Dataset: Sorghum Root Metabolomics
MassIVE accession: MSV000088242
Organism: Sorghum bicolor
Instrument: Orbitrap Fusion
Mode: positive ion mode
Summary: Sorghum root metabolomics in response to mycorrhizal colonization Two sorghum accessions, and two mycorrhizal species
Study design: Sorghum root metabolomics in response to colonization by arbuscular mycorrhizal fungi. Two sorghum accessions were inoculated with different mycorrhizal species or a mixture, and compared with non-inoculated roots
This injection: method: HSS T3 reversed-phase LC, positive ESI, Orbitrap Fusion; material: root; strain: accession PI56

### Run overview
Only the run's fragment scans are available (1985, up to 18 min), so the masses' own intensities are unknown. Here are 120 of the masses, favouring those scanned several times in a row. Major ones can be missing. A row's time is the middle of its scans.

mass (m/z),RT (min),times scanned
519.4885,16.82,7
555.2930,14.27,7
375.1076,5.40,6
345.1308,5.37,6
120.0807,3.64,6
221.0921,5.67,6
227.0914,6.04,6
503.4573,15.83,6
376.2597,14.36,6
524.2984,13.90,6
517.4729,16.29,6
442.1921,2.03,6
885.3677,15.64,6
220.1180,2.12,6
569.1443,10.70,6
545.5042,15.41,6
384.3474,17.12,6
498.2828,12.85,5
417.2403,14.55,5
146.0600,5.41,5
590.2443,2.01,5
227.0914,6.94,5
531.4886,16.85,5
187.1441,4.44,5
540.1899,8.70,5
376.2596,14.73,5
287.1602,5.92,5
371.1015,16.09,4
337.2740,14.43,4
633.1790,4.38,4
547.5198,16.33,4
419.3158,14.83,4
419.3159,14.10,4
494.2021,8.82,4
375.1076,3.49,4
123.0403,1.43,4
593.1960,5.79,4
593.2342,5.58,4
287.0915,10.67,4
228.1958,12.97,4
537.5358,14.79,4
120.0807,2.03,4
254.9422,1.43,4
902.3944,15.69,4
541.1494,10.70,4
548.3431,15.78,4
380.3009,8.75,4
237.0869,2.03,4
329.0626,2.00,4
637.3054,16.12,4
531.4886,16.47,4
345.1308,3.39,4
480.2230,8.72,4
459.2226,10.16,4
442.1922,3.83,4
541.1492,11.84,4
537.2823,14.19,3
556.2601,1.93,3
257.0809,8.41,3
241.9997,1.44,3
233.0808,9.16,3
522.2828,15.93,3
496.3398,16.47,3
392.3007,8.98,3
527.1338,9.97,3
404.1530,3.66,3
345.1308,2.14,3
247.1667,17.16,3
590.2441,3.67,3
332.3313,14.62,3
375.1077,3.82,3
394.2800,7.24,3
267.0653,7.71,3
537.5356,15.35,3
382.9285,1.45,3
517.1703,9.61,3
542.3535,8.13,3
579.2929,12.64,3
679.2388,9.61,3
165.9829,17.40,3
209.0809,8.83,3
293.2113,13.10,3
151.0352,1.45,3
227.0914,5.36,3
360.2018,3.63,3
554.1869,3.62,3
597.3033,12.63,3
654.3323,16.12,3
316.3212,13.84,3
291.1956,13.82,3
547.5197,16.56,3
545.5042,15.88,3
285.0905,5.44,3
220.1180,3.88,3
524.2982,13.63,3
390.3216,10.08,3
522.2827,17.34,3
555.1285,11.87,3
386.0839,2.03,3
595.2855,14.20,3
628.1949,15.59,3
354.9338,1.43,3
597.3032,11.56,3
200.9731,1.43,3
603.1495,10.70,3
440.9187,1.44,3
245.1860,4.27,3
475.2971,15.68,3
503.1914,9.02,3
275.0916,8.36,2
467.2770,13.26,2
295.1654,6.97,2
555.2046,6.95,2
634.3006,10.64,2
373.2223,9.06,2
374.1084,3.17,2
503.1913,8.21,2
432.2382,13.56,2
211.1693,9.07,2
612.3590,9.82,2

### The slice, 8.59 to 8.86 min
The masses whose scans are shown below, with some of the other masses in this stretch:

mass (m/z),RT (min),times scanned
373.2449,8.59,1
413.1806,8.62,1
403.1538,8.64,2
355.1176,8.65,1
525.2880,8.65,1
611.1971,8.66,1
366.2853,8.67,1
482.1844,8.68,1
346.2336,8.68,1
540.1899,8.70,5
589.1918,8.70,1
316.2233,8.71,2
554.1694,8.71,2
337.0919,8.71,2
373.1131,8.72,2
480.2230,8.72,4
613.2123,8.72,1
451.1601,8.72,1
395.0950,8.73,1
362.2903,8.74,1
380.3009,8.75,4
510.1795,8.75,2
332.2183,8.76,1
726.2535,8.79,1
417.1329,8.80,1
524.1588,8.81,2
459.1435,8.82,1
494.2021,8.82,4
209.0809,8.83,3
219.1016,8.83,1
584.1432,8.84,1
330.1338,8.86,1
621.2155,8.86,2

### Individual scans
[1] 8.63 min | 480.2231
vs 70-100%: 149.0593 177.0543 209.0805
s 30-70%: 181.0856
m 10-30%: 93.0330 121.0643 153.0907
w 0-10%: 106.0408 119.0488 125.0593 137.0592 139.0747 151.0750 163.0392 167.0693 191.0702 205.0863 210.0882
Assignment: Ion C24H34NO9+, likely [M+NH4]+ of C24H30O9; structure open. (p = 0.97).
Peaks:
m/z 93.0330 C6H5O+
m/z 121.0643 C8H9O+
m/z 125.0593 C7H9O2+
m/z 137.0592 C8H9O2+
m/z 149.0593 C9H9O2+
m/z 151.0750 C9H11O2+
m/z 153.0907 C9H13O2+
m/z 167.0693 C9H11O3+
m/z 177.0543 C10H9O3+
m/z 181.0856 C10H13O3+
m/z 191.0702 C11H11O3+
m/z 209.0805 C11H13O4+

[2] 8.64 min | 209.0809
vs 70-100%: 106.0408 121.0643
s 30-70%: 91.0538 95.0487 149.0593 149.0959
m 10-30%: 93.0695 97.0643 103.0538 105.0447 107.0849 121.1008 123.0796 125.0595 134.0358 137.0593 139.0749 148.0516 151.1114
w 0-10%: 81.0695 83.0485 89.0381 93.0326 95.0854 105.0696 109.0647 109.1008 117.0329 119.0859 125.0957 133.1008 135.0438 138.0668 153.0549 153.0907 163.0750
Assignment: The ion is C11H13O4+. (p = 1.00).
Peaks:
m/z 81.0695 C6H9+ loss of C5H4O4
m/z 83.0485 C5H7O+ loss of C6H6O3
m/z 89.0381 C7H5+ loss of C4H8O4
m/z 91.0538 C7H7+ loss of C4H6O4
m/z 93.0326 C6H5O+ loss of C5H8O3
m/z 93.0695 C7H9+ loss of C4H4O4
m/z 95.0487 C6H7O+ loss of C5H6O3
m/z 95.0854 C7H11+ loss of C4H2O4
m/z 97.0643 C6H9O+ loss of C5H4O3
m/z 103.0538 C8H7+ loss of C3H6O4
m/z 105.0696 C8H9+ loss of C3H4O4
m/z 106.0408 C7H6O+•
m/z 107.0849 C8H11+ loss of C3H2O4
m/z 109.0647 C7H9O+ loss of C4H4O3
m/z 109.1008 C8H13+ loss of C3O4
m/z 117.0329 C8H5O+ loss of C3H8O3
m/z 119.0859 C9H11+ loss of C2H2O4
m/z 121.0643 C8H9O+ loss of C3H4O3
m/z 121.1008 C9H13+ loss of C2O4
m/z 123.0796 C8H11O+ loss of C3H2O3
m/z 125.0595 C7H9O2+ loss of C4H4O2
m/z 125.0957 C8H13O+ loss of C3O3
m/z 134.0358 C8H6O2+•
m/z 135.0438 C8H7O2+ loss of C3H6O2
m/z 137.0593 C8H9O2+ loss of C3H4O2
m/z 139.0749 C8H11O2+ loss of C3H2O2
m/z 148.0516 C9H8O2+•
m/z 149.0593 C9H9O2+ loss of C2H4O2
m/z 153.0549 C8H9O3+ loss of C3H4O
m/z 153.0907 C9H13O2+ loss of C2O2
m/z 163.0750 C10H11O2+ loss of CH2O2

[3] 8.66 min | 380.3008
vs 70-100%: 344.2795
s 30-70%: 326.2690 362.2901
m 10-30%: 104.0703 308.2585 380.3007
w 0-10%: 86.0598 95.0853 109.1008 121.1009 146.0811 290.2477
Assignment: Ion C19H42NO6+, likely [M+H]+ of C19H41NO6; structure open. (p = 0.86).
Peaks:
m/z 86.0598 C4H8NO+
m/z 95.0853 C7H11+
m/z 104.0703 C4H10NO2+
m/z 109.1008 C8H13+
m/z 146.0811 C6H12NO3+
m/z 290.2477 C19H32NO+
m/z 308.2585 C19H34NO2+
m/z 326.2690 C19H36NO3+ loss of 3 H2O
m/z 344.2795 C19H38NO4+ loss of 2 H2O
m/z 362.2901 C19H40NO5+ loss of H2O
m/z 380.3007 C19H42NO6+ precursor

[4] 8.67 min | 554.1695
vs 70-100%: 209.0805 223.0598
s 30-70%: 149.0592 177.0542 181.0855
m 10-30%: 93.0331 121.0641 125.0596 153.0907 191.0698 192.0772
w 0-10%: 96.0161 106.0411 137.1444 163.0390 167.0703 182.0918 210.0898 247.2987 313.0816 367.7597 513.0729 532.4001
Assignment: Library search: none. Tentative formulas, best first: C25H32NO11S+ 0.38. Low-mass fragments fit 167.0703 C9H11O3+, 153.0907 C9H13O2+, 125.0596 C7H9O2+, 121.0641 C8H9O+, 93.0331 C6H5O+.

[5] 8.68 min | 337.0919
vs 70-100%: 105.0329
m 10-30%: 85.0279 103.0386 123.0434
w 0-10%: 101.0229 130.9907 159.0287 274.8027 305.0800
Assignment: Tentative composition C16H17O8+. (p = 0.85).
Peaks:
m/z 85.0279 C4H5O2+
m/z 101.0229 C4H5O3+
m/z 103.0386 C4H7O3+
m/z 105.0329 C7H5O+
m/z 123.0434 C7H7O2+
m/z 159.0287 C6H7O5+ loss of C10H10O3

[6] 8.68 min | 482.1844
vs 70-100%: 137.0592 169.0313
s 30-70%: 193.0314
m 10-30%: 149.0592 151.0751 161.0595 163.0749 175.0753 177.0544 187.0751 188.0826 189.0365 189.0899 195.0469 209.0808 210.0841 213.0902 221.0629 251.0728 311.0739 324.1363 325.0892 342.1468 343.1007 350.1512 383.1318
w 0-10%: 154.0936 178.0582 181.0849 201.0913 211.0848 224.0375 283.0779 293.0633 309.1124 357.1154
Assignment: Probably not a sample metabolite as such: calcium adduct ion, CaC17H36N3O8S+. (p = 0.57)

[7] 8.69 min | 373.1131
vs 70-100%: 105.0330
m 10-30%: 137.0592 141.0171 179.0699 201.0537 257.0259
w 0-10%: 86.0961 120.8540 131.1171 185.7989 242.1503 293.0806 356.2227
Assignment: Likely O=C(OCC(O)COC1OC(C(=O)O)C(O)C(O)C1O)c1ccccc1 or a close isomer (C16H20O10, [M+H]+). (p = 0.74). Likely class: Organooxygen compounds.
Peaks:
m/z 105.0330 C7H5O+
m/z 137.0592 C8H9O2+
m/z 141.0171 C6H5O4+
m/z 179.0699 C10H11O3+ loss of C6H10O7
m/z 201.0537 C12H9O3+
Ranked candidates for C16H20O10 [M+H]+:
O=C(OCC(O)COC1OC(C(=O)O)C(O)C(O)C1O)c1ccccc1, p=0.37
O=C(OCC(CO)OC1OC(C(=O)O)C(O)C(O)C1O)c1ccccc1 (in silico), p=0.06
none of these, p=0.57

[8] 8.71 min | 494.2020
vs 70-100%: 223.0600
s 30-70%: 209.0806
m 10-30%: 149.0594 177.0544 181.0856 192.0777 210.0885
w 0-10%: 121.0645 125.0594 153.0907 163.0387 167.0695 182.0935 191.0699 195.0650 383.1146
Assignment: Ion C24H32NO10+, likely [M+NH4]+ of C24H28O10; structure open. (p = 0.99).
Peaks:
m/z 121.0645 C8H9O+
m/z 149.0594 C9H9O2+
m/z 153.0907 C9H13O2+
m/z 163.0387 C9H7O3+
m/z 167.0695 C9H11O3+
m/z 177.0544 C10H9O3+
m/z 181.0856 C10H13O3+
m/z 191.0699 C11H11O3+
m/z 192.0777 C11H12O3+•
m/z 195.0650 C10H11O4+
m/z 209.0806 C11H13O4+
m/z 210.0885 C11H14O4+•
m/z 223.0600 C11H11O5+
Ranked candidates for C24H28O10 [M+NH4]+:
COc1cc(C(=O)C(COC(C)=O)Oc2c(OC)cc(C)cc2OC)cc(OC)c1OC(C)=O, p=0.08
COc1cc(C(OC(C)=O)C(C)Oc2c(OC)cc(C=CC(=O)O)cc2OC)cc(OC)c1O (in silico), p=0.04
none of these, p=0.88

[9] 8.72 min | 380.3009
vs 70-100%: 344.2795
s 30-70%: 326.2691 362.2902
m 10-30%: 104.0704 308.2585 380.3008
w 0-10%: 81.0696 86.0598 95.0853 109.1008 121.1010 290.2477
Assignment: Ion C19H42NO6+, likely [M+H]+ of C19H41NO6; structure open. (p = 0.86).
Peaks:
m/z 86.0598 C4H8NO+
m/z 95.0853 C7H11+
m/z 104.0704 C4H10NO2+
m/z 290.2477 C19H32NO+
m/z 308.2585 C19H34NO2+
m/z 344.2795 C19H38NO4+ loss of 2 H2O
m/z 362.2902 C19H40NO5+ loss of H2O
m/z 380.3008 C19H42NO6+ precursor

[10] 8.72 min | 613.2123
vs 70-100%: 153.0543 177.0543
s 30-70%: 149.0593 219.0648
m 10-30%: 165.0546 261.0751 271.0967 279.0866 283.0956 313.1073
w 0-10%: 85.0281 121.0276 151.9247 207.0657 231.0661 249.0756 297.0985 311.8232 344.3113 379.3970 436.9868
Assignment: Tentative composition C28H37O15+. (p = 0.75).
Peaks:
m/z 85.0281 C4H5O2+
m/z 121.0276 C7H5O2+
m/z 149.0593 C9H9O2+
m/z 153.0543 C8H9O3+
m/z 165.0546 C9H9O3+
m/z 177.0543 C10H9O3+
m/z 219.0648 C12H11O4+
m/z 249.0756 C13H13O5+
m/z 261.0751 C14H13O5+
m/z 283.0956 C17H15O4+

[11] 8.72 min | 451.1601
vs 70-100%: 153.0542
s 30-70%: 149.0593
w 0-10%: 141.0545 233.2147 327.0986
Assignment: Ion C22H27O10+, likely [M+H]+ of C22H26O10; structure open. (p = 0.86).
Peaks:
m/z 141.0545 C7H9O3+
m/z 149.0593 C9H9O2+
m/z 153.0542 C8H9O3+

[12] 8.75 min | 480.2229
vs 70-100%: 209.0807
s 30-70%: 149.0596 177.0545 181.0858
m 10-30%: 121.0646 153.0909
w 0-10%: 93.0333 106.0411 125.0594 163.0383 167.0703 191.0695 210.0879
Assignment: Ion C24H34NO9+, likely [M+NH4]+ of C24H30O9; structure open. (p = 0.97).
Peaks:
m/z 93.0333 C6H5O+
m/z 121.0646 C8H9O+
m/z 125.0594 C7H9O2+
m/z 149.0596 C9H9O2+
m/z 153.0909 C9H13O2+
m/z 163.0383 C9H7O3+
m/z 177.0545 C10H9O3+
m/z 181.0858 C10H13O3+
m/z 191.0695 C11H11O3+
m/z 209.0807 C11H13O4+

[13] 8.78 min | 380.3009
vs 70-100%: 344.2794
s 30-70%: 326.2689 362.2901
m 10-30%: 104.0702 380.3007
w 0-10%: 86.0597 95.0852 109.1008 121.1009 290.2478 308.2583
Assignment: Ion C19H42NO6+, likely [M+H]+ of C19H41NO6; structure open. (p = 0.86).
Peaks:
m/z 86.0597 C4H8NO+
m/z 95.0852 C7H11+
m/z 104.0702 C4H10NO2+
m/z 290.2478 C19H32NO+
m/z 308.2583 C19H34NO2+
m/z 326.2689 C19H36NO3+ loss of 3 H2O
m/z 344.2794 C19H38NO4+ loss of 2 H2O
m/z 362.2901 C19H40NO5+ loss of H2O
m/z 380.3007 C19H42NO6+ precursor

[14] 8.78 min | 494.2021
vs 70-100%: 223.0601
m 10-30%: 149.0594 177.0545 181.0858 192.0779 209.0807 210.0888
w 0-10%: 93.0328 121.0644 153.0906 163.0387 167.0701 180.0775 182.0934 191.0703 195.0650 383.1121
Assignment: Ion C24H32NO10+, likely [M+NH4]+ of C24H28O10; structure open. (p = 0.99).
Peaks:
m/z 121.0644 C8H9O+
m/z 149.0594 C9H9O2+
m/z 153.0906 C9H13O2+
m/z 163.0387 C9H7O3+
m/z 167.0701 C9H11O3+
m/z 177.0545 C10H9O3+
m/z 181.0858 C10H13O3+
m/z 191.0703 C11H11O3+
m/z 192.0779 C11H12O3+•
m/z 195.0650 C10H11O4+
m/z 209.0807 C11H13O4+
m/z 210.0888 C11H14O4+•
m/z 223.0601 C11H11O5+
Ranked candidates for C24H28O10 [M+NH4]+:
COc1cc(C(=O)C(COC(C)=O)Oc2c(OC)cc(C)cc2OC)cc(OC)c1OC(C)=O, p=0.08
COc1cc(C(OC(C)=O)C(C)Oc2c(OC)cc(C=CC(=O)O)cc2OC)cc(OC)c1O (in silico), p=0.04
none of these, p=0.88

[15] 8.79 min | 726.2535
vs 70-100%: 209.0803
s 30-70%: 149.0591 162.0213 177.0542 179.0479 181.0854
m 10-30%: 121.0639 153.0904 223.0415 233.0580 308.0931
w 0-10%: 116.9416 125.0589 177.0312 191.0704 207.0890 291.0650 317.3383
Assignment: Tentative composition C32H44N3O14S+. (p = 0.84). Likely class: Carboxylic acids and derivatives.
Peaks:
m/z 121.0639 C8H9O+
m/z 125.0589 C7H9O2+
m/z 149.0591 C9H9O2+
m/z 153.0904 C9H13O2+
m/z 162.0213 C5H8NO3S+
m/z 177.0542 C10H9O3+
m/z 181.0854 C10H13O3+
m/z 191.0704 C11H11O3+
m/z 209.0803 C11H13O4+
m/z 223.0415 C11H11O3S+
m/z 233.0580 C8H13N2O4S+
m/z 291.0650 C18H11O4+
m/z 308.0931 C6H18N3O11+
Ranked candidates for C32H43N3O14S [M+H]+:
COc1cc(C(SCC(NC(=O)CCC(N)C(=O)O)C(=O)NCC(=O)O)C(CO)Oc2c(OC)cc(C=CCO)cc2OC)cc(OC)c1O (in silico), p=0.12
none of these, p=0.88

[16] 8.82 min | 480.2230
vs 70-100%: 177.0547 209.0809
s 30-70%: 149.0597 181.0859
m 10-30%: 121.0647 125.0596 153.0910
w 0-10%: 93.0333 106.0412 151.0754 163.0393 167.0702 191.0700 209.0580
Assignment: Ion C24H34NO9+, likely [M+NH4]+ of C24H30O9; structure open. (p = 0.97).
Peaks:
m/z 93.0333 C6H5O+
m/z 121.0647 C8H9O+
m/z 125.0596 C7H9O2+
m/z 149.0597 C9H9O2+
m/z 153.0910 C9H13O2+
m/z 163.0393 C9H7O3+
m/z 177.0547 C10H9O3+
m/z 181.0859 C10H13O3+
m/z 191.0700 C11H11O3+
m/z 209.0809 C11H13O4+

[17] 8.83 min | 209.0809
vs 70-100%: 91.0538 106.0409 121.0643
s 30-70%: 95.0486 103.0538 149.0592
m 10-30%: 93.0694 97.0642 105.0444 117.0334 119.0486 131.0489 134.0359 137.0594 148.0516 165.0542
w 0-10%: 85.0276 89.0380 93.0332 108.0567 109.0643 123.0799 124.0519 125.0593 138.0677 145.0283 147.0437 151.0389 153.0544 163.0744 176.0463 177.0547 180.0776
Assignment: The ion is C11H13O4+. (p = 1.00).
Peaks:
m/z 85.0276 C4H5O2+ loss of C7H8O2
m/z 89.0380 C7H5+ loss of C4H8O4
m/z 91.0538 C7H7+ loss of C4H6O4
m/z 93.0332 C6H5O+ loss of C5H8O3
m/z 93.0694 C7H9+ loss of C4H4O4
m/z 95.0486 C6H7O+ loss of C5H6O3
m/z 97.0642 C6H9O+ loss of C5H4O3
m/z 103.0538 C8H7+ loss of C3H6O4
m/z 106.0409 C7H6O+•
m/z 109.0643 C7H9O+ loss of C4H4O3
m/z 117.0334 C8H5O+ loss of C3H8O3
m/z 119.0486 C8H7O+ loss of C3H6O3
m/z 121.0643 C8H9O+ loss of C3H4O3
m/z 123.0799 C8H11O+ loss of C3H2O3
m/z 125.0593 C7H9O2+ loss of C4H4O2
m/z 131.0489 C9H7O+ loss of C2H6O3
m/z 134.0359 C8H6O2+•
m/z 137.0594 C8H9O2+ loss of C3H4O2
m/z 145.0283 C9H5O2+
m/z 147.0437 C9H7O2+ loss of C2H6O2
m/z 148.0516 C9H8O2+•
m/z 149.0592 C9H9O2+ loss of C2H4O2
m/z 151.0389 C8H7O3+ loss of C3H6O
m/z 153.0544 C8H9O3+ loss of C3H4O
m/z 163.0744 C10H11O2+ loss of CH2O2
m/z 165.0542 C9H9O3+ loss of C2H4O
m/z 177.0547 C10H9O3+ loss of CH4O

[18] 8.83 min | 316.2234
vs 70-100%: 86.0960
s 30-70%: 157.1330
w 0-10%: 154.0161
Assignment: Ion C15H30N3O4+, likely [M+H]+ of C15H29N3O4; structure open. (p = 0.96).
Peaks:
m/z 86.0960 C5H12N+
m/z 157.1330 C8H17N2O+ loss of C7H13NO3
Ranked candidates for C15H29N3O4 [M+H]+:
Ala-Ile-Ile, CCC(C)C(NC(=O)C(NC(=O)C(C)N)C(C)CC)C(=O)O, p=0.08
Ala-Ile-Leu, CCC(C)C(NC(=O)C(C)N)C(=O)NC(CC(C)C)C(=O)O, p=0.06
Ala-Leu-Ile, CCC(C)C(NC(=O)C(CC(C)C)NC(=O)C(C)N)C(=O)O, p=0.05
Ala-Leu-Leu, CC(C)CC(NC(=O)C(CC(C)C)NC(=O)C(C)N)C(=O)O, p=0.03
none of these, p=0.78

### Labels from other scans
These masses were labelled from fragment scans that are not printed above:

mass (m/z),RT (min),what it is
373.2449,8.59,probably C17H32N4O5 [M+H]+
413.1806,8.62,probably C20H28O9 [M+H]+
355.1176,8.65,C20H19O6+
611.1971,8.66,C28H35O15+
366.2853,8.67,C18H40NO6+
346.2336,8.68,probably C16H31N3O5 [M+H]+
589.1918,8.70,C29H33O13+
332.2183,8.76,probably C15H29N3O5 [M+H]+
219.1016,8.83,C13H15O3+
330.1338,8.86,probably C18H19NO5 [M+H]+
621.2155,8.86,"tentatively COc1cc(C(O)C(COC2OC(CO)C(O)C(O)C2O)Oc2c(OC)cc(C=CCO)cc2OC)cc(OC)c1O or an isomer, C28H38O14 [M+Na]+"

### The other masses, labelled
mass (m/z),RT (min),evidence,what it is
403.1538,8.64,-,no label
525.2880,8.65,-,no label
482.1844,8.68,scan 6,probably a calcium adduct ion
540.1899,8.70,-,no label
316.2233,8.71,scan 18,probably C15H29N3O4 [M+H]+
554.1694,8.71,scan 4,no label
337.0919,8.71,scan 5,tentatively C16H17O8+
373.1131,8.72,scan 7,"likely O=C(OCC(O)COC1OC(C(=O)O)C(O)C(O)C1O)c1ccccc1 or an isomer, C16H20O10 [M+H]+"
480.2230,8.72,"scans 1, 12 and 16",probably C24H30O9 [M+NH4]+
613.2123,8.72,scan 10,tentatively C28H37O15+
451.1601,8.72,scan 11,probably C22H26O10 [M+H]+
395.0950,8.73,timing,probably [M+Na]+ of the molecule that gives 373.1131 (likely O=C(OCC(O)COC1OC(C(=O)O)C(O)C(O)C1O)c1ccccc1 or an isomer)
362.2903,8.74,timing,probably [M+H-H2O]+ of the molecule that gives 380.3009 (C19H41NO6)
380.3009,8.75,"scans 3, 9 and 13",probably C19H41NO6 [M+H]+
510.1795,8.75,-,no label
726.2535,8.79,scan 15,tentatively C32H44N3O14S+
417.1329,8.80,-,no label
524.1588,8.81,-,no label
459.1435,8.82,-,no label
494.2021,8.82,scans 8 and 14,probably C24H28O10 [M+NH4]+
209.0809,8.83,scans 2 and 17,C11H13O4+
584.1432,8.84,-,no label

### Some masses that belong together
- At 8.72 min, 2 masses probably come from one molecule, likely O=C(OCC(O)COC1OC(C(=O)O)C(O)C(O)C1O)c1ccccc1 or an isomer (C16H20O10): 373.1131 [M+H]+ and 395.0950 [M+Na]+.
- At 8.75 min, 2 masses probably come from one molecule, C19H41NO6: 380.3009 [M+H]+ and 362.2903 [M+H-H2O]+.